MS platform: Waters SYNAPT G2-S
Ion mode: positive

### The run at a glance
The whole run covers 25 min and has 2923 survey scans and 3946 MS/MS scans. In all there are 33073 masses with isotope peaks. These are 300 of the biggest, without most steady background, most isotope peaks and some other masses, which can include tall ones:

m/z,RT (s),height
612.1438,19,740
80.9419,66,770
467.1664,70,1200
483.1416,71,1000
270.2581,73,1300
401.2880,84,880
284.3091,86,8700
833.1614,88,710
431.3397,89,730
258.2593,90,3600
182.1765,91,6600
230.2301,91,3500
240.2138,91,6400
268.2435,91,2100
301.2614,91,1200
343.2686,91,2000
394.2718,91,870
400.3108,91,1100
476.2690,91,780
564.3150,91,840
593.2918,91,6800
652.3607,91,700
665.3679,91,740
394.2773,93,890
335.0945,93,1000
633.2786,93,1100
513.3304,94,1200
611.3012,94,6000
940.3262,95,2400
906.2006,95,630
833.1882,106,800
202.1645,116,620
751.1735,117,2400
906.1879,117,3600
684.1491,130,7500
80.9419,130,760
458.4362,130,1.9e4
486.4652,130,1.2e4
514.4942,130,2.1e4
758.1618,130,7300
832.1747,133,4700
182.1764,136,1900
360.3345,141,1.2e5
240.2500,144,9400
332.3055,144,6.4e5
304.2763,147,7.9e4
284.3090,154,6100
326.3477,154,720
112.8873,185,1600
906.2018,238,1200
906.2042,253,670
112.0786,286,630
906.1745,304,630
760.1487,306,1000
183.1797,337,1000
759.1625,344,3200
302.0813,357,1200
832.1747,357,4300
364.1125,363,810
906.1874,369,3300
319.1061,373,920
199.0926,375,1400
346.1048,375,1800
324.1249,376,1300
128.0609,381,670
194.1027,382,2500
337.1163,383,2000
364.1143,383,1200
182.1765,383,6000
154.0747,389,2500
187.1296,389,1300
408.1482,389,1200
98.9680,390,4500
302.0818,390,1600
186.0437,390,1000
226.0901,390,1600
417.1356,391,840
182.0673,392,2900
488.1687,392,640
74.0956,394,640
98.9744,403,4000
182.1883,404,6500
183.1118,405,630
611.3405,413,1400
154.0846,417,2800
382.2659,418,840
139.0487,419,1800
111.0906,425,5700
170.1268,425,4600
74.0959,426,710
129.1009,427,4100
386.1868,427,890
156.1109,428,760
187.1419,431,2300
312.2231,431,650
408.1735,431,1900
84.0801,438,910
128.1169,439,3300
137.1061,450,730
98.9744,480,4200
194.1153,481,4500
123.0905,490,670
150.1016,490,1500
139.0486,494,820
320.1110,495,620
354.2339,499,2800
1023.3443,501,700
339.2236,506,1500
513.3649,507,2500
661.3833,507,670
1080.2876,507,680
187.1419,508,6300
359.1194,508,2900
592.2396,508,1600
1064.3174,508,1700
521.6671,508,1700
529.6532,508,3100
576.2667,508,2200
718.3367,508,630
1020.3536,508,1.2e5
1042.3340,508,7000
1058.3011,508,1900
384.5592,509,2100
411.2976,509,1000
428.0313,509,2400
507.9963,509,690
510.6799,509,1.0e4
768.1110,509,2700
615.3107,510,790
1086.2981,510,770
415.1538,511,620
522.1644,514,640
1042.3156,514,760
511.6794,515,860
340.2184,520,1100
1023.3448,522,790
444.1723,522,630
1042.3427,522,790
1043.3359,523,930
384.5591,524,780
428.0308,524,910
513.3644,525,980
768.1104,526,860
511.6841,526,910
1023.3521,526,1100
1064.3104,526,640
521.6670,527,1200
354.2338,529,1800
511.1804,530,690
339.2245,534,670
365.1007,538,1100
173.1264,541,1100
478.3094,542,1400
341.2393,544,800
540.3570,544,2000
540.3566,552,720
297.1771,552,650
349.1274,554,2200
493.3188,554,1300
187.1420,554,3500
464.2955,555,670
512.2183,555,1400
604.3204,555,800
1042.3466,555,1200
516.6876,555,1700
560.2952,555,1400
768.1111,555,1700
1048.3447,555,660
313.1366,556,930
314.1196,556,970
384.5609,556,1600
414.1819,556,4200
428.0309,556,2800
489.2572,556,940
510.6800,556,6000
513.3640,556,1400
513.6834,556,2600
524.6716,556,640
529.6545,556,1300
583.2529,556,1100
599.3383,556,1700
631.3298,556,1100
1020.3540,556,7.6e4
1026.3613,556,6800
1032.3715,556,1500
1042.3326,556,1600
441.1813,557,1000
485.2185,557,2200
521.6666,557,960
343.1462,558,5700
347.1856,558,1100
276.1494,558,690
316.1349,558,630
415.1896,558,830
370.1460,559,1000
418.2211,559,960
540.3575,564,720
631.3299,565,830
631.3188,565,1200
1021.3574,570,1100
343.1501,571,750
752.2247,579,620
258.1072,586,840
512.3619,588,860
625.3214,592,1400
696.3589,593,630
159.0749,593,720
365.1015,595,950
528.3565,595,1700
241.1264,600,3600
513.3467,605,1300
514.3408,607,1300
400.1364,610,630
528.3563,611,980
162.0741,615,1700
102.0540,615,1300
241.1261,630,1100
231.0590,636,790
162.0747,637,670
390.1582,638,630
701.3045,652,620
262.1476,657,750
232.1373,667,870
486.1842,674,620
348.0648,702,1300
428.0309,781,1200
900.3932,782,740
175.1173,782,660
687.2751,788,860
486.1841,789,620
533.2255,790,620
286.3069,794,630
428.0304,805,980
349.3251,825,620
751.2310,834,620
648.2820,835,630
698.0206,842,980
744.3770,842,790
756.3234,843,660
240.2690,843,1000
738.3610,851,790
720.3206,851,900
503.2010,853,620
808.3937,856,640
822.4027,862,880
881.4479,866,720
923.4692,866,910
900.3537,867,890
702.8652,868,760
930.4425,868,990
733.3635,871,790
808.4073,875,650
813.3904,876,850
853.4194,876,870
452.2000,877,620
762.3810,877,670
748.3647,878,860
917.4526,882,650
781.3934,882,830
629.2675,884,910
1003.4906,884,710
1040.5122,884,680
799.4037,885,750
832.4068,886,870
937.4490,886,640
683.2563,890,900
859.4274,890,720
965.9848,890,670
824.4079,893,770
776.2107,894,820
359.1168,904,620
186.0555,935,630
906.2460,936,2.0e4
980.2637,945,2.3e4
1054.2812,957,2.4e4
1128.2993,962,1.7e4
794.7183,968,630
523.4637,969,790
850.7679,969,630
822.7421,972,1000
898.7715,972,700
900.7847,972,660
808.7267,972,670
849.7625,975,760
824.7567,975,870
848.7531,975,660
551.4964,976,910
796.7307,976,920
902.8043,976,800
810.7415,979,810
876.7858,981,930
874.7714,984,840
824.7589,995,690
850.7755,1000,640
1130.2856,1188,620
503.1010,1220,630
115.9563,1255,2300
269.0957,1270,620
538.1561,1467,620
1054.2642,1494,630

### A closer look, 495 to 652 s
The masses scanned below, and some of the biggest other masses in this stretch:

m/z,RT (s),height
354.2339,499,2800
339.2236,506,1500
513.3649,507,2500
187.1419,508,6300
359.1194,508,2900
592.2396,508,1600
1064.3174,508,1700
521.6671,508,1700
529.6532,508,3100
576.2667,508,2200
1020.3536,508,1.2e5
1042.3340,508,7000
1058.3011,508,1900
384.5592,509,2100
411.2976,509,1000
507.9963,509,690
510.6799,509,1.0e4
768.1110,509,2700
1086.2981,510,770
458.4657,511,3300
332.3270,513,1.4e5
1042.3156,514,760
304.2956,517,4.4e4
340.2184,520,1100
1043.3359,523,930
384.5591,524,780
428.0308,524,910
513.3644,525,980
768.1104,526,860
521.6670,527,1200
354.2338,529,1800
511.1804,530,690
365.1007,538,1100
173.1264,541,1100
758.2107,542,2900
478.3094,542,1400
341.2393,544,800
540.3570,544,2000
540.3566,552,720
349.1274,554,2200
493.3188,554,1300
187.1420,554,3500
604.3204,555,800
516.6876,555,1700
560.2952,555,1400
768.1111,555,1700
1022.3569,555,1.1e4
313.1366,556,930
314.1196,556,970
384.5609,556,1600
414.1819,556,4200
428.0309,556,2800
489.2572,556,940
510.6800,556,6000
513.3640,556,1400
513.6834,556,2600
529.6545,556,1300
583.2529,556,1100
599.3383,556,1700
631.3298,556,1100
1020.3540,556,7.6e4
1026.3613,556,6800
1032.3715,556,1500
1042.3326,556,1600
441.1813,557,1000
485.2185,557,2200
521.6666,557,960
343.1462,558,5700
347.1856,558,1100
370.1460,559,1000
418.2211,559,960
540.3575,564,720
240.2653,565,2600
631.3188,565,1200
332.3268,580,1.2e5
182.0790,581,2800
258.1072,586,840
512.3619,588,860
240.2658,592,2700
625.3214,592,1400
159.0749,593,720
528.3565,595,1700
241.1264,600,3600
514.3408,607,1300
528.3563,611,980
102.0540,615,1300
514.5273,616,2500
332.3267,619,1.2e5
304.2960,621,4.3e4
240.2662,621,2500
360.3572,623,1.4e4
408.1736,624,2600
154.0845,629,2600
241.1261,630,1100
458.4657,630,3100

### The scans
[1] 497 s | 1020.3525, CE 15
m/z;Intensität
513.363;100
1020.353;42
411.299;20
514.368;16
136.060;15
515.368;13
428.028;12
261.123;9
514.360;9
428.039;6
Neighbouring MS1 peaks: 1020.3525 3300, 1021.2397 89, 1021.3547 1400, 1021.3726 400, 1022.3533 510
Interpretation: [M+H]+ of C38H68N7O17P3S; a weak lead is 2-methylhexadecanoyl-CoA, CCCCCCCCCCCCCCC(C)C(=O)SCCNC(=O)CCNC(=O)C(O)C(C)(C)COP(=O)(O)OP(=O)(O)OCC1OC(n2cnc3c(N)ncnc32)C(O)C1OP(=O)(O)O or something close to it.

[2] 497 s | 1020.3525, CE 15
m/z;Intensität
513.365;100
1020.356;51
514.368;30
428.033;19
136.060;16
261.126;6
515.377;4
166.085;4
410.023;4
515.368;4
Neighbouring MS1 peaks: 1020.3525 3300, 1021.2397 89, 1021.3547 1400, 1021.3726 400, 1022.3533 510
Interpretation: [M+H]+ of C38H68N7O17P3S; a weak lead is 2-methylhexadecanoyl-CoA, CCCCCCCCCCCCCCC(C)C(=O)SCCNC(=O)CCNC(=O)C(O)C(C)(C)COP(=O)(O)OP(=O)(O)OCC1OC(n2cnc3c(N)ncnc32)C(O)C1OP(=O)(O)O or something close to it.

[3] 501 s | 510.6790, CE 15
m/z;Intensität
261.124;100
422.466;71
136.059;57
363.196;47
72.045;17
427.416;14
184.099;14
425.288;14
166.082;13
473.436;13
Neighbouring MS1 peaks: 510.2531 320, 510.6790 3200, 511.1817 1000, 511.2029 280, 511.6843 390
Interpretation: Low-mass fragments fit 72.045 C3H6NO+.

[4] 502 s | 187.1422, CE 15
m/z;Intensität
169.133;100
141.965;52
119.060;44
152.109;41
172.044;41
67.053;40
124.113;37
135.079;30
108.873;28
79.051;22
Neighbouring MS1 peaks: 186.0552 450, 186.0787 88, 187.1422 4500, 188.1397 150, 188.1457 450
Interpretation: Mass differences fit H2O to 169.133.

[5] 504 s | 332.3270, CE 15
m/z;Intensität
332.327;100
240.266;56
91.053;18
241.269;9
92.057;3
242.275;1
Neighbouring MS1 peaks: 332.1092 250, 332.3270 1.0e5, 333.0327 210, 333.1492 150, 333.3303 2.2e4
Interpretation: Likely Benzyl-dimethyl-tetradecylammonium, CCCCCCCCCCCCCC[N+](C)(C)Cc1ccccc1 or a close isomer (C23H42N, [M]+). A better scan would help confirm this.
Peaks: 332.327 C23H42N+ precursor; 240.266 C16H34N+ (loss of C7H8); 91.053 C7H7+

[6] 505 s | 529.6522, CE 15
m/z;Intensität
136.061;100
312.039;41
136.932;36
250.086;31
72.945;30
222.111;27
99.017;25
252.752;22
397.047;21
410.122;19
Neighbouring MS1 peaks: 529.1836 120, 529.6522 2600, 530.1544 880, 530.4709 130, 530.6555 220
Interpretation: Reads as multiply charged ion. Another ion of the same compound would help confirm this.

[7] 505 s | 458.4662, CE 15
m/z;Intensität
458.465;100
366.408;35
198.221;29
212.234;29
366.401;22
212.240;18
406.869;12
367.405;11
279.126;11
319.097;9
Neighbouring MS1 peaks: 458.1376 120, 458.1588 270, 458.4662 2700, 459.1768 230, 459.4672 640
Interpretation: Tentative composition C32H60N+. A better scan would help confirm this.

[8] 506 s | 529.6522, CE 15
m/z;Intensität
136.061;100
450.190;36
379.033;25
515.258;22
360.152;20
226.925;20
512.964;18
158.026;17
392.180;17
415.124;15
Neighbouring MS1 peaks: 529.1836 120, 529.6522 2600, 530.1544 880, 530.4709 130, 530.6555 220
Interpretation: Reads as multiply charged ion. Another ion of the same compound would help confirm this.

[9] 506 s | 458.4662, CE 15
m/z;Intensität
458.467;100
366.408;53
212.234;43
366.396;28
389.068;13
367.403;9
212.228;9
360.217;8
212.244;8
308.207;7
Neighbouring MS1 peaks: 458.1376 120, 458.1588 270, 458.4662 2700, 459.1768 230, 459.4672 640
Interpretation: Tentative composition C32H60N+. A better scan would help confirm this.

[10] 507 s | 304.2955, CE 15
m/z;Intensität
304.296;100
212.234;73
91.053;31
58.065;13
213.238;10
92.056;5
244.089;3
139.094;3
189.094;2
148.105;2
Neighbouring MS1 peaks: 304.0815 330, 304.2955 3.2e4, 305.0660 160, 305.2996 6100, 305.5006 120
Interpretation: [M]+ of C21H38N; a weak lead is Benzododecinium, CCCCCCCCCCCC[N+](C)(C)Cc1ccccc1 or something close to it. Likely class: Benzene and substituted derivatives. A better scan would help confirm this.
Peaks: 304.296 C21H38N+ precursor; 212.234 C14H30N+ (loss of C7H8); 91.053 C7H7+; 58.065 C3H8N+

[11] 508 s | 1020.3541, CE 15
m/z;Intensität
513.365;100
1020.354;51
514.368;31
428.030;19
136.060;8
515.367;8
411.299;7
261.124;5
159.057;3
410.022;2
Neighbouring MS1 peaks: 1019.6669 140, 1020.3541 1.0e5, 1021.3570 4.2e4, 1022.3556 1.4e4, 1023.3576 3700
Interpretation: [M+H]+ of C38H68N7O17P3S; a weak lead is 2-methylhexadecanoyl-CoA, CCCCCCCCCCCCCCC(C)C(=O)SCCNC(=O)CCNC(=O)C(O)C(C)(C)COP(=O)(O)OP(=O)(O)OCC1OC(n2cnc3c(N)ncnc32)C(O)C1OP(=O)(O)O or something close to it.

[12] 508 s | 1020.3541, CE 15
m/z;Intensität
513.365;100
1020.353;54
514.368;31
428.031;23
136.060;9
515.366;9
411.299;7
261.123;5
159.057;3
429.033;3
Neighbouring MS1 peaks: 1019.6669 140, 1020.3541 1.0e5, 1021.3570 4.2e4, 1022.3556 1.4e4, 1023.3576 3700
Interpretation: [M+H]+ of C38H68N7O17P3S; a weak lead is 2-methylhexadecanoyl-CoA, CCCCCCCCCCCCCCC(C)C(=O)SCCNC(=O)CCNC(=O)C(O)C(C)(C)COP(=O)(O)OP(=O)(O)OCC1OC(n2cnc3c(N)ncnc32)C(O)C1OP(=O)(O)O or something close to it.

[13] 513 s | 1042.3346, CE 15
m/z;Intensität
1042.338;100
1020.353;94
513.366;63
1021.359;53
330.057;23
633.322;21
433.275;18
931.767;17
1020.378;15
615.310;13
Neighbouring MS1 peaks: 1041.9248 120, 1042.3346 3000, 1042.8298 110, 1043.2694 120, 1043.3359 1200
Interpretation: This mass peaks at the same time as that of scan 1, and the two masses fit one molecule, C38H68N7O17P3S, as [M+H]+ there and [M+Na]+ here. So this ion is probably C38H68N7NaO17P3S+.

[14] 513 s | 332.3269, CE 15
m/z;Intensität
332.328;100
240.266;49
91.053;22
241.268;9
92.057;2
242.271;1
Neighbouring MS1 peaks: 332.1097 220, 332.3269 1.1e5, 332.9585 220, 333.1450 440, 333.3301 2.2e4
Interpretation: Benzyl-dimethyl-tetradecylammonium, CCCCCCCCCCCCCC[N+](C)(C)Cc1ccccc1 or a close isomer (C23H42N, [M]+). A better scan would help confirm this.
Peaks: 332.328 C23H42N+ precursor; 240.266 C16H34N+ (loss of C7H8); 91.053 C7H7+

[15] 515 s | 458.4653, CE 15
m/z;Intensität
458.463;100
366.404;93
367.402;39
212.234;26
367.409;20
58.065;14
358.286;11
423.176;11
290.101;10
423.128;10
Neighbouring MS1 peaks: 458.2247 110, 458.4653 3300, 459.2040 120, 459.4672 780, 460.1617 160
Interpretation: Tentative composition C32H60N+. A better scan would help confirm this.
Peaks: 366.404 C25H52N+ (loss of C7H8); 212.234 C14H30N+; 58.065 C3H8N+
Ranked candidates: benzyl-didodecyl-methylazanium, CCCCCCCCCCCC[N+](C)(CCCCCCCCCCCC)Cc1ccccc1 as [M]+, p=32%; N-benzyl-N-methyltetracosan-1-amine, CCCCCCCCCCCCCCCCCCCCCCCCN(C)Cc1ccccc1 as [M+H]+, p=3%; not listed, p=65%

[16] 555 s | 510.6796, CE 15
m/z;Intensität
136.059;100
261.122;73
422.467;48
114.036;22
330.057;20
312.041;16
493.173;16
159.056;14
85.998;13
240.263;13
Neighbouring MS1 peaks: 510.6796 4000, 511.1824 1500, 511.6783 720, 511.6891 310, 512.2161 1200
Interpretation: Reads as multiply charged ion. Another ion of the same compound would help confirm this.

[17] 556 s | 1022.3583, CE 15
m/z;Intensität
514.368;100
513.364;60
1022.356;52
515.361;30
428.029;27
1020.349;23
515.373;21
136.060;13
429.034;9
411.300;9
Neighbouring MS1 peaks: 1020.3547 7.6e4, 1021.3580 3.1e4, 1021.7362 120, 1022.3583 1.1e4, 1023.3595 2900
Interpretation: Tentative composition C38H69N7O17P3S+. The selected precursor is its M+2 isotope peak.

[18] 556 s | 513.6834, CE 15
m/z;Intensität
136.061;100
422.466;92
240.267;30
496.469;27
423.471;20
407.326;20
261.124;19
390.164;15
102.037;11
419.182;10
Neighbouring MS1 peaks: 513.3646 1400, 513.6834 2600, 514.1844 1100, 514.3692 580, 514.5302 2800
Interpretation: Reads as multiply charged ion. Another ion of the same compound would help confirm this. The spectrum may be mixed.

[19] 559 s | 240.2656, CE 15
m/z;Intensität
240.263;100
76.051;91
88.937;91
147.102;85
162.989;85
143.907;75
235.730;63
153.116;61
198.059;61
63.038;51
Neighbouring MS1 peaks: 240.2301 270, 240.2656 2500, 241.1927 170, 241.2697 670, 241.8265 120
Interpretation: Tentative composition C16H34N+. May be an in-source fragment. Some main peaks are unassigned, so the spectrum may be mixed.

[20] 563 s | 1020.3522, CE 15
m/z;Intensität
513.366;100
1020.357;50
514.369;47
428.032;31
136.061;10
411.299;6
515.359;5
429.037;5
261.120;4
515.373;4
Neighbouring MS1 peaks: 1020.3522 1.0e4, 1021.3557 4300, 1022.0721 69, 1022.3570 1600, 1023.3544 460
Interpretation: [M+H]+ of C38H68N7O17P3S; a weak lead is 2-methylhexadecanoyl-CoA, CCCCCCCCCCCCCCC(C)C(=O)SCCNC(=O)CCNC(=O)C(O)C(C)(C)COP(=O)(O)OP(=O)(O)OCC1OC(n2cnc3c(N)ncnc32)C(O)C1OP(=O)(O)O or something close to it. Likely class: Fatty Acyls.

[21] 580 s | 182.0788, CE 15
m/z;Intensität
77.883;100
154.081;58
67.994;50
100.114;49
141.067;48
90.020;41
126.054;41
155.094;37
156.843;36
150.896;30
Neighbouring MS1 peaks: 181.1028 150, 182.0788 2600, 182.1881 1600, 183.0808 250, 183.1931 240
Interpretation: Tentative composition C9H12NO3+. A better scan would help confirm this. Some main peaks are unassigned, so the spectrum may be mixed.

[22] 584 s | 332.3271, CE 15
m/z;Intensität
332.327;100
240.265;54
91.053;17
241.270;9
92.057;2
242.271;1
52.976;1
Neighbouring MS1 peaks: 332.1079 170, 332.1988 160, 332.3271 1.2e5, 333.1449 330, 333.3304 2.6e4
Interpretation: Benzyl-dimethyl-tetradecylammonium, CCCCCCCCCCCCCC[N+](C)(C)Cc1ccccc1 or a close isomer (C23H42N, [M]+). A better scan would help confirm this.
Peaks: 332.327 C23H42N+ precursor; 240.265 C16H34N+ (loss of C7H8); 91.053 C7H7+

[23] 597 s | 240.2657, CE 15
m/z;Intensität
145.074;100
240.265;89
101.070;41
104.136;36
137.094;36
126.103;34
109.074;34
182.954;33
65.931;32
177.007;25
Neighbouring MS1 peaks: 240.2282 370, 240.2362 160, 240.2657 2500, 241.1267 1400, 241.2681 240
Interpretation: The ion is C16H34N+. May be an in-source fragment. Some main peaks are unassigned, so the spectrum may be mixed.

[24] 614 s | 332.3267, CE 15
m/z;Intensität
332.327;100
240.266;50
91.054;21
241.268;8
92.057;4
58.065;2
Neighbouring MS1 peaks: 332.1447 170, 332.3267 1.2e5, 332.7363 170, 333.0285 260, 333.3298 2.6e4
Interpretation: Likely Benzyl-dimethyl-tetradecylammonium, CCCCCCCCCCCCCC[N+](C)(C)Cc1ccccc1 or a close isomer (C23H42N, [M]+). Likely class: Benzene and substituted derivatives. A better scan would help confirm this.
Peaks: 332.327 C23H42N+ precursor; 240.266 C16H34N+ (loss of C7H8); 91.054 C7H7+

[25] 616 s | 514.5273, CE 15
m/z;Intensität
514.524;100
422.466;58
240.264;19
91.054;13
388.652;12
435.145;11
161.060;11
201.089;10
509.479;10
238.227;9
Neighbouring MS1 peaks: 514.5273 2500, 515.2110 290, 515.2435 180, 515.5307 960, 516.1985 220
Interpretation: Unassigned.

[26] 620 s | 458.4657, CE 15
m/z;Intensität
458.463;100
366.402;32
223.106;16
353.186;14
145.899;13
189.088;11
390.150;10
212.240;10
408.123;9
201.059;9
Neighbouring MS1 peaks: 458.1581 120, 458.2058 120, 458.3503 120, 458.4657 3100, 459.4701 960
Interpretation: Tentative composition C32H60N+. A better scan would help confirm this.

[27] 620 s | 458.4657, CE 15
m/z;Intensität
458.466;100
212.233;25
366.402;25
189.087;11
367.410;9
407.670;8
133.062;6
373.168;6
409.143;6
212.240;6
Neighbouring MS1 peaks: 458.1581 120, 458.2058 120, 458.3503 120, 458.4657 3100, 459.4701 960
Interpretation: Tentative composition C32H60N+. A better scan would help confirm this.

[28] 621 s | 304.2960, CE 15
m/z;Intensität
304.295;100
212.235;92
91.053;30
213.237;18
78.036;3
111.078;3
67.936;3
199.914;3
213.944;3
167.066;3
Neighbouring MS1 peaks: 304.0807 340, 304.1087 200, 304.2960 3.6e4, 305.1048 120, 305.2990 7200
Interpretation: [M]+ of C21H38N; a weak lead is Benzododecinium, CCCCCCCCCCCC[N+](C)(C)Cc1ccccc1 or something close to it. Likely class: Benzene and substituted derivatives. A better scan would help confirm this.
Peaks: 304.295 C21H38N+ precursor; 212.235 C14H30N+ (loss of C7H8); 91.053 C7H7+

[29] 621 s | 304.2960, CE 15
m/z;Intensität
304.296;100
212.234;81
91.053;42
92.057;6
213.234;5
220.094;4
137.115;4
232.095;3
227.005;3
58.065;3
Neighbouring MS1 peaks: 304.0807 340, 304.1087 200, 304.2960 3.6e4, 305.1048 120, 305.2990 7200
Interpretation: [M]+ of C21H38N; a weak lead is Benzododecinium, CCCCCCCCCCCC[N+](C)(C)Cc1ccccc1 or something close to it. A better scan would help confirm this.
Peaks: 304.296 C21H38N+ precursor; 212.234 C14H30N+ (loss of C7H8); 91.053 C7H7+

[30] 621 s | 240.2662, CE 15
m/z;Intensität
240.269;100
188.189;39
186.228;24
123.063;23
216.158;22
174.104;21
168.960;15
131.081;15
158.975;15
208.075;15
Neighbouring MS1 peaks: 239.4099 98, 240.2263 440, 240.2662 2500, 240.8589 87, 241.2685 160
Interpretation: The ion is C16H34N+. May be an in-source fragment. Some main peaks are unassigned, so the spectrum may be mixed.

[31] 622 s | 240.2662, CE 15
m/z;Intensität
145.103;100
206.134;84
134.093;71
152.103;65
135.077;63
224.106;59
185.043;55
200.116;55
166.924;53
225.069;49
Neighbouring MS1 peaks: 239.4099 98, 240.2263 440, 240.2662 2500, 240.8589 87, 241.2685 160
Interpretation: The ion is C16H34N+. May be an in-source fragment. Some main peaks are unassigned, so the spectrum may be mixed.

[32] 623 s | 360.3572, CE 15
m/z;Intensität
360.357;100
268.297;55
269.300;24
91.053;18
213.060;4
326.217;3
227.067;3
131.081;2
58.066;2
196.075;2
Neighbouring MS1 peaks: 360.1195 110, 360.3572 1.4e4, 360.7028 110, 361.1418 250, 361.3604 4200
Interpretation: [M]+ of C25H46N; a weak lead is Cetalkonium, CCCCCCCCCCCCCCCC[N+](C)(C)Cc1ccccc1 or something close to it. Likely class: Benzene and substituted derivatives. A better scan would help confirm this.
Peaks: 360.357 C25H46N+ precursor; 268.297 C18H38N+ (loss of C7H8); 91.053 C7H7+; 58.066 C3H8N+

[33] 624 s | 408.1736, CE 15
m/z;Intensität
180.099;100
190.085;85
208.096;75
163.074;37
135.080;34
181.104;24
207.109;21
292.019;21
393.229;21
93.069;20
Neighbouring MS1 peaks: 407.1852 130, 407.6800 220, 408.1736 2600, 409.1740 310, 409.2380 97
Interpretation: Unassigned.

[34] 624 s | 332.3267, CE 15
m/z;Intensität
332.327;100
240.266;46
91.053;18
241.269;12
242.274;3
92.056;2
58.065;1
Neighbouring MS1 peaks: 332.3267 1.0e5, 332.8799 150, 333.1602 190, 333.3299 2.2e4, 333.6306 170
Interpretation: Likely Benzyl-dimethyl-tetradecylammonium, CCCCCCCCCCCCCC[N+](C)(C)Cc1ccccc1 or a close isomer (C23H42N, [M]+). A better scan would help confirm this.
Peaks: 332.327 C23H42N+ precursor; 240.266 C16H34N+ (loss of C7H8); 91.053 C7H7+

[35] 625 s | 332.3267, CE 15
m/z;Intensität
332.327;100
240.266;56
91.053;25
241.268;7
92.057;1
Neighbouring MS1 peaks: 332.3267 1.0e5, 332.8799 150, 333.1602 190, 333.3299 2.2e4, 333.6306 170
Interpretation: Likely Benzyl-dimethyl-tetradecylammonium, CCCCCCCCCCCCCC[N+](C)(C)Cc1ccccc1 or a close isomer (C23H42N, [M]+). Likely class: Benzene and substituted derivatives. A better scan would help confirm this.
Peaks: 332.327 C23H42N+ precursor; 240.266 C16H34N+ (loss of C7H8); 91.053 C7H7+

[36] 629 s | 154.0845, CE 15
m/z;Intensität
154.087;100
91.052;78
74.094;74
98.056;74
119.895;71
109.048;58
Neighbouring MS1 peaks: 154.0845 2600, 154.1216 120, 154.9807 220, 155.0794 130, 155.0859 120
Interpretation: Tentative composition C8H12NO2+. A better scan would help confirm this. Some main peaks are unassigned, so the spectrum may be mixed.

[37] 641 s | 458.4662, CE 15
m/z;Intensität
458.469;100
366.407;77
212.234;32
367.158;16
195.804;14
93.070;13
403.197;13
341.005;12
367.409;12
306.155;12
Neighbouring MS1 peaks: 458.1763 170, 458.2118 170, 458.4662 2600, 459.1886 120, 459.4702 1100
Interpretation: Tentative composition C32H60N+. A better scan would help confirm this.

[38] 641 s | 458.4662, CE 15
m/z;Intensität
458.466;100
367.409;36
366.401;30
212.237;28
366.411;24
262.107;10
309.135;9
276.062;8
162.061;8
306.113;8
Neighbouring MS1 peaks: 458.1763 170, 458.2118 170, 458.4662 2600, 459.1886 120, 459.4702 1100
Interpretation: Tentative composition C32H60N+. A better scan would help confirm this.

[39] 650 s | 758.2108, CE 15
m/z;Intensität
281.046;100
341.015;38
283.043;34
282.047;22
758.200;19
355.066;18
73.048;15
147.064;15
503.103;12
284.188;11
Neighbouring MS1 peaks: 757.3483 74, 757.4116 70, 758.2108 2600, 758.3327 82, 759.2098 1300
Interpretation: Reads as siloxane background ion. A better scan would help confirm this.

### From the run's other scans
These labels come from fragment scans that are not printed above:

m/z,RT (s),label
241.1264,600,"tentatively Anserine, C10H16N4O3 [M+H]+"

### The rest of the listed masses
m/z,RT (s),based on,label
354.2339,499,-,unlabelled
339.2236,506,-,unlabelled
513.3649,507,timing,probably an in-source fragment of the molecule that gives 1020.3536 (tentatively 2-methylhexadecanoyl-CoA or an isomer)
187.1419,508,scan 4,unlabelled
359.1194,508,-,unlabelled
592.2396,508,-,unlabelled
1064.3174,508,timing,probably [M+2Na-H]+ of the molecule that gives 1020.3536 (tentatively 2-methylhexadecanoyl-CoA or an isomer)
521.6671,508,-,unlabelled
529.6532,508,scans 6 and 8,probably a multiply charged ion
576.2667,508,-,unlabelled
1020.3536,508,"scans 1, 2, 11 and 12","tentatively 2-methylhexadecanoyl-CoA or an isomer, C38H68N7O17P3S [M+H]+"
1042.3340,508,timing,probably [M+Na]+ of the molecule that gives 1020.3536 (tentatively 2-methylhexadecanoyl-CoA or an isomer)
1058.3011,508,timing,probably [M+K]+ of the molecule that gives 1020.3536 (tentatively 2-methylhexadecanoyl-CoA or an isomer)
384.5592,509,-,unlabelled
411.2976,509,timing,probably an in-source fragment of the molecule that gives 1020.3536 (tentatively 2-methylhexadecanoyl-CoA or an isomer)
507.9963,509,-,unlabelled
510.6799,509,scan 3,unlabelled
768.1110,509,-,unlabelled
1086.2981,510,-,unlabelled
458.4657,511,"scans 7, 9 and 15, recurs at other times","tentatively C32H60N+ (perhaps background, or a peak's tail)"
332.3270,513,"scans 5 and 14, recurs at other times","likely Benzyl-dimethyl-tetradecylammonium or an isomer, C23H42N [M]+, usually a lab contaminant (perhaps background, or a peak's tail)"
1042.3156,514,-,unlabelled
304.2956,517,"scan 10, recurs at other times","tentatively Benzododecinium or an isomer, C21H38N [M]+, usually a lab contaminant (perhaps background, or a peak's tail)"
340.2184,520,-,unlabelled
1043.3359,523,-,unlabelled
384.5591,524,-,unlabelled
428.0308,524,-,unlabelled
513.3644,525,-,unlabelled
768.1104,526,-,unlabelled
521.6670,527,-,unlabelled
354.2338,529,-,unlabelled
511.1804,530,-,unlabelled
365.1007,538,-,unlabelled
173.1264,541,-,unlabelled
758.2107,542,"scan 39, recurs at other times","probably a siloxane background ion (perhaps background, or a peak's tail)"
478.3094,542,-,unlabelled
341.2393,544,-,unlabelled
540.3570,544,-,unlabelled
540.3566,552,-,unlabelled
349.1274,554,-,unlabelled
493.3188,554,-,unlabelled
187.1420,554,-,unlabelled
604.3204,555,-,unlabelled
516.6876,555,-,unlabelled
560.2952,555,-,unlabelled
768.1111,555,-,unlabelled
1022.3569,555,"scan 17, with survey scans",probably an isotope peak of 1020.3540
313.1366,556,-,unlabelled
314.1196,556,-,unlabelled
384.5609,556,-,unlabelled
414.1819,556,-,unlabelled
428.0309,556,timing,probably an in-source fragment of the molecule that gives 1020.3540 (tentatively 2-methylhexadecanoyl-CoA or an isomer)
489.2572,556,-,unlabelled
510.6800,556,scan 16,probably a multiply charged ion
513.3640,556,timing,probably an in-source fragment of the molecule that gives 1020.3540 (tentatively 2-methylhexadecanoyl-CoA or an isomer)
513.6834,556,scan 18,probably a multiply charged ion
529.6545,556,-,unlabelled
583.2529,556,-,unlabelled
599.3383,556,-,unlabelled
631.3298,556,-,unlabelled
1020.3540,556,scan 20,"tentatively 2-methylhexadecanoyl-CoA or an isomer, C38H68N7O17P3S [M+H]+"
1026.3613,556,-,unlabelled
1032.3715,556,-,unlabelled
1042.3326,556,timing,probably [M+Na]+ of the molecule that gives 1020.3540 (tentatively 2-methylhexadecanoyl-CoA or an isomer)
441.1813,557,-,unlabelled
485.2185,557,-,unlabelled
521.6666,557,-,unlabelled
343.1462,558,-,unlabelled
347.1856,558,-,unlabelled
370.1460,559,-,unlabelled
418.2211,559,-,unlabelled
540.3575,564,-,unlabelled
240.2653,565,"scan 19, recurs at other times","tentatively C16H34N+ (the spectrum may be mixed) (perhaps background, or a peak's tail)"
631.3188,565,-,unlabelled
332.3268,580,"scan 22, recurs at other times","likely Benzyl-dimethyl-tetradecylammonium or an isomer, C23H42N [M]+, usually a lab contaminant (perhaps background, or a peak's tail)"
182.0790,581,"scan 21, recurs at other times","tentatively C9H12NO3+ (the spectrum may be mixed) (perhaps background, or a peak's tail)"
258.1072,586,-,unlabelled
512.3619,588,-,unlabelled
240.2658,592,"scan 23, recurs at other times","probably C16H34N+ (the spectrum may be mixed) (perhaps background, or a peak's tail)"
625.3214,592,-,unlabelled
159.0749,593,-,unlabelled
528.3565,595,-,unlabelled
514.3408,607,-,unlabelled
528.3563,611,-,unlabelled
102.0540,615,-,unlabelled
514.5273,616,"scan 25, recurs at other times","unlabelled (perhaps background, or a peak's tail)"
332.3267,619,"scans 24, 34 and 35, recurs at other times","likely Benzyl-dimethyl-tetradecylammonium or an isomer, C23H42N [M]+, usually a lab contaminant (perhaps background, or a peak's tail)"
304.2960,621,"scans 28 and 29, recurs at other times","tentatively Benzododecinium or an isomer, C21H38N [M]+, usually a lab contaminant (perhaps background, or a peak's tail)"
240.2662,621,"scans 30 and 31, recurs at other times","probably C16H34N+ (the spectrum may be mixed) (perhaps background, or a peak's tail)"
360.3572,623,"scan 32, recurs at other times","tentatively Cetalkonium or an isomer, C25H46N [M]+, usually a lab contaminant (perhaps background, or a peak's tail)"
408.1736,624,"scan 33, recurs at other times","unlabelled (perhaps background, or a peak's tail)"
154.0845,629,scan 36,tentatively C8H12NO2+ (the spectrum may be mixed)
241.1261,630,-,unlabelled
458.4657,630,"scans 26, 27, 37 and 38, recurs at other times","tentatively C32H60N+ (perhaps background, or a peak's tail)"

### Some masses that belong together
- At 508 s, 6 masses probably come from one molecule, tentatively 2-methylhexadecanoyl-CoA or an isomer (C38H68N7O17P3S): 1020.3536 [M+H]+, 1042.3340 [M+Na]+, 1058.3011 [M+K]+, 1064.3174 [M+2Na-H]+, 411.2976 fragment and 513.3649 fragment.
- At 556 s, 4 masses probably come from one molecule, tentatively 2-methylhexadecanoyl-CoA or an isomer (C38H68N7O17P3S): 1020.3540 [M+H]+, 1042.3326 [M+Na]+, 428.0309 fragment and 513.3640 fragment.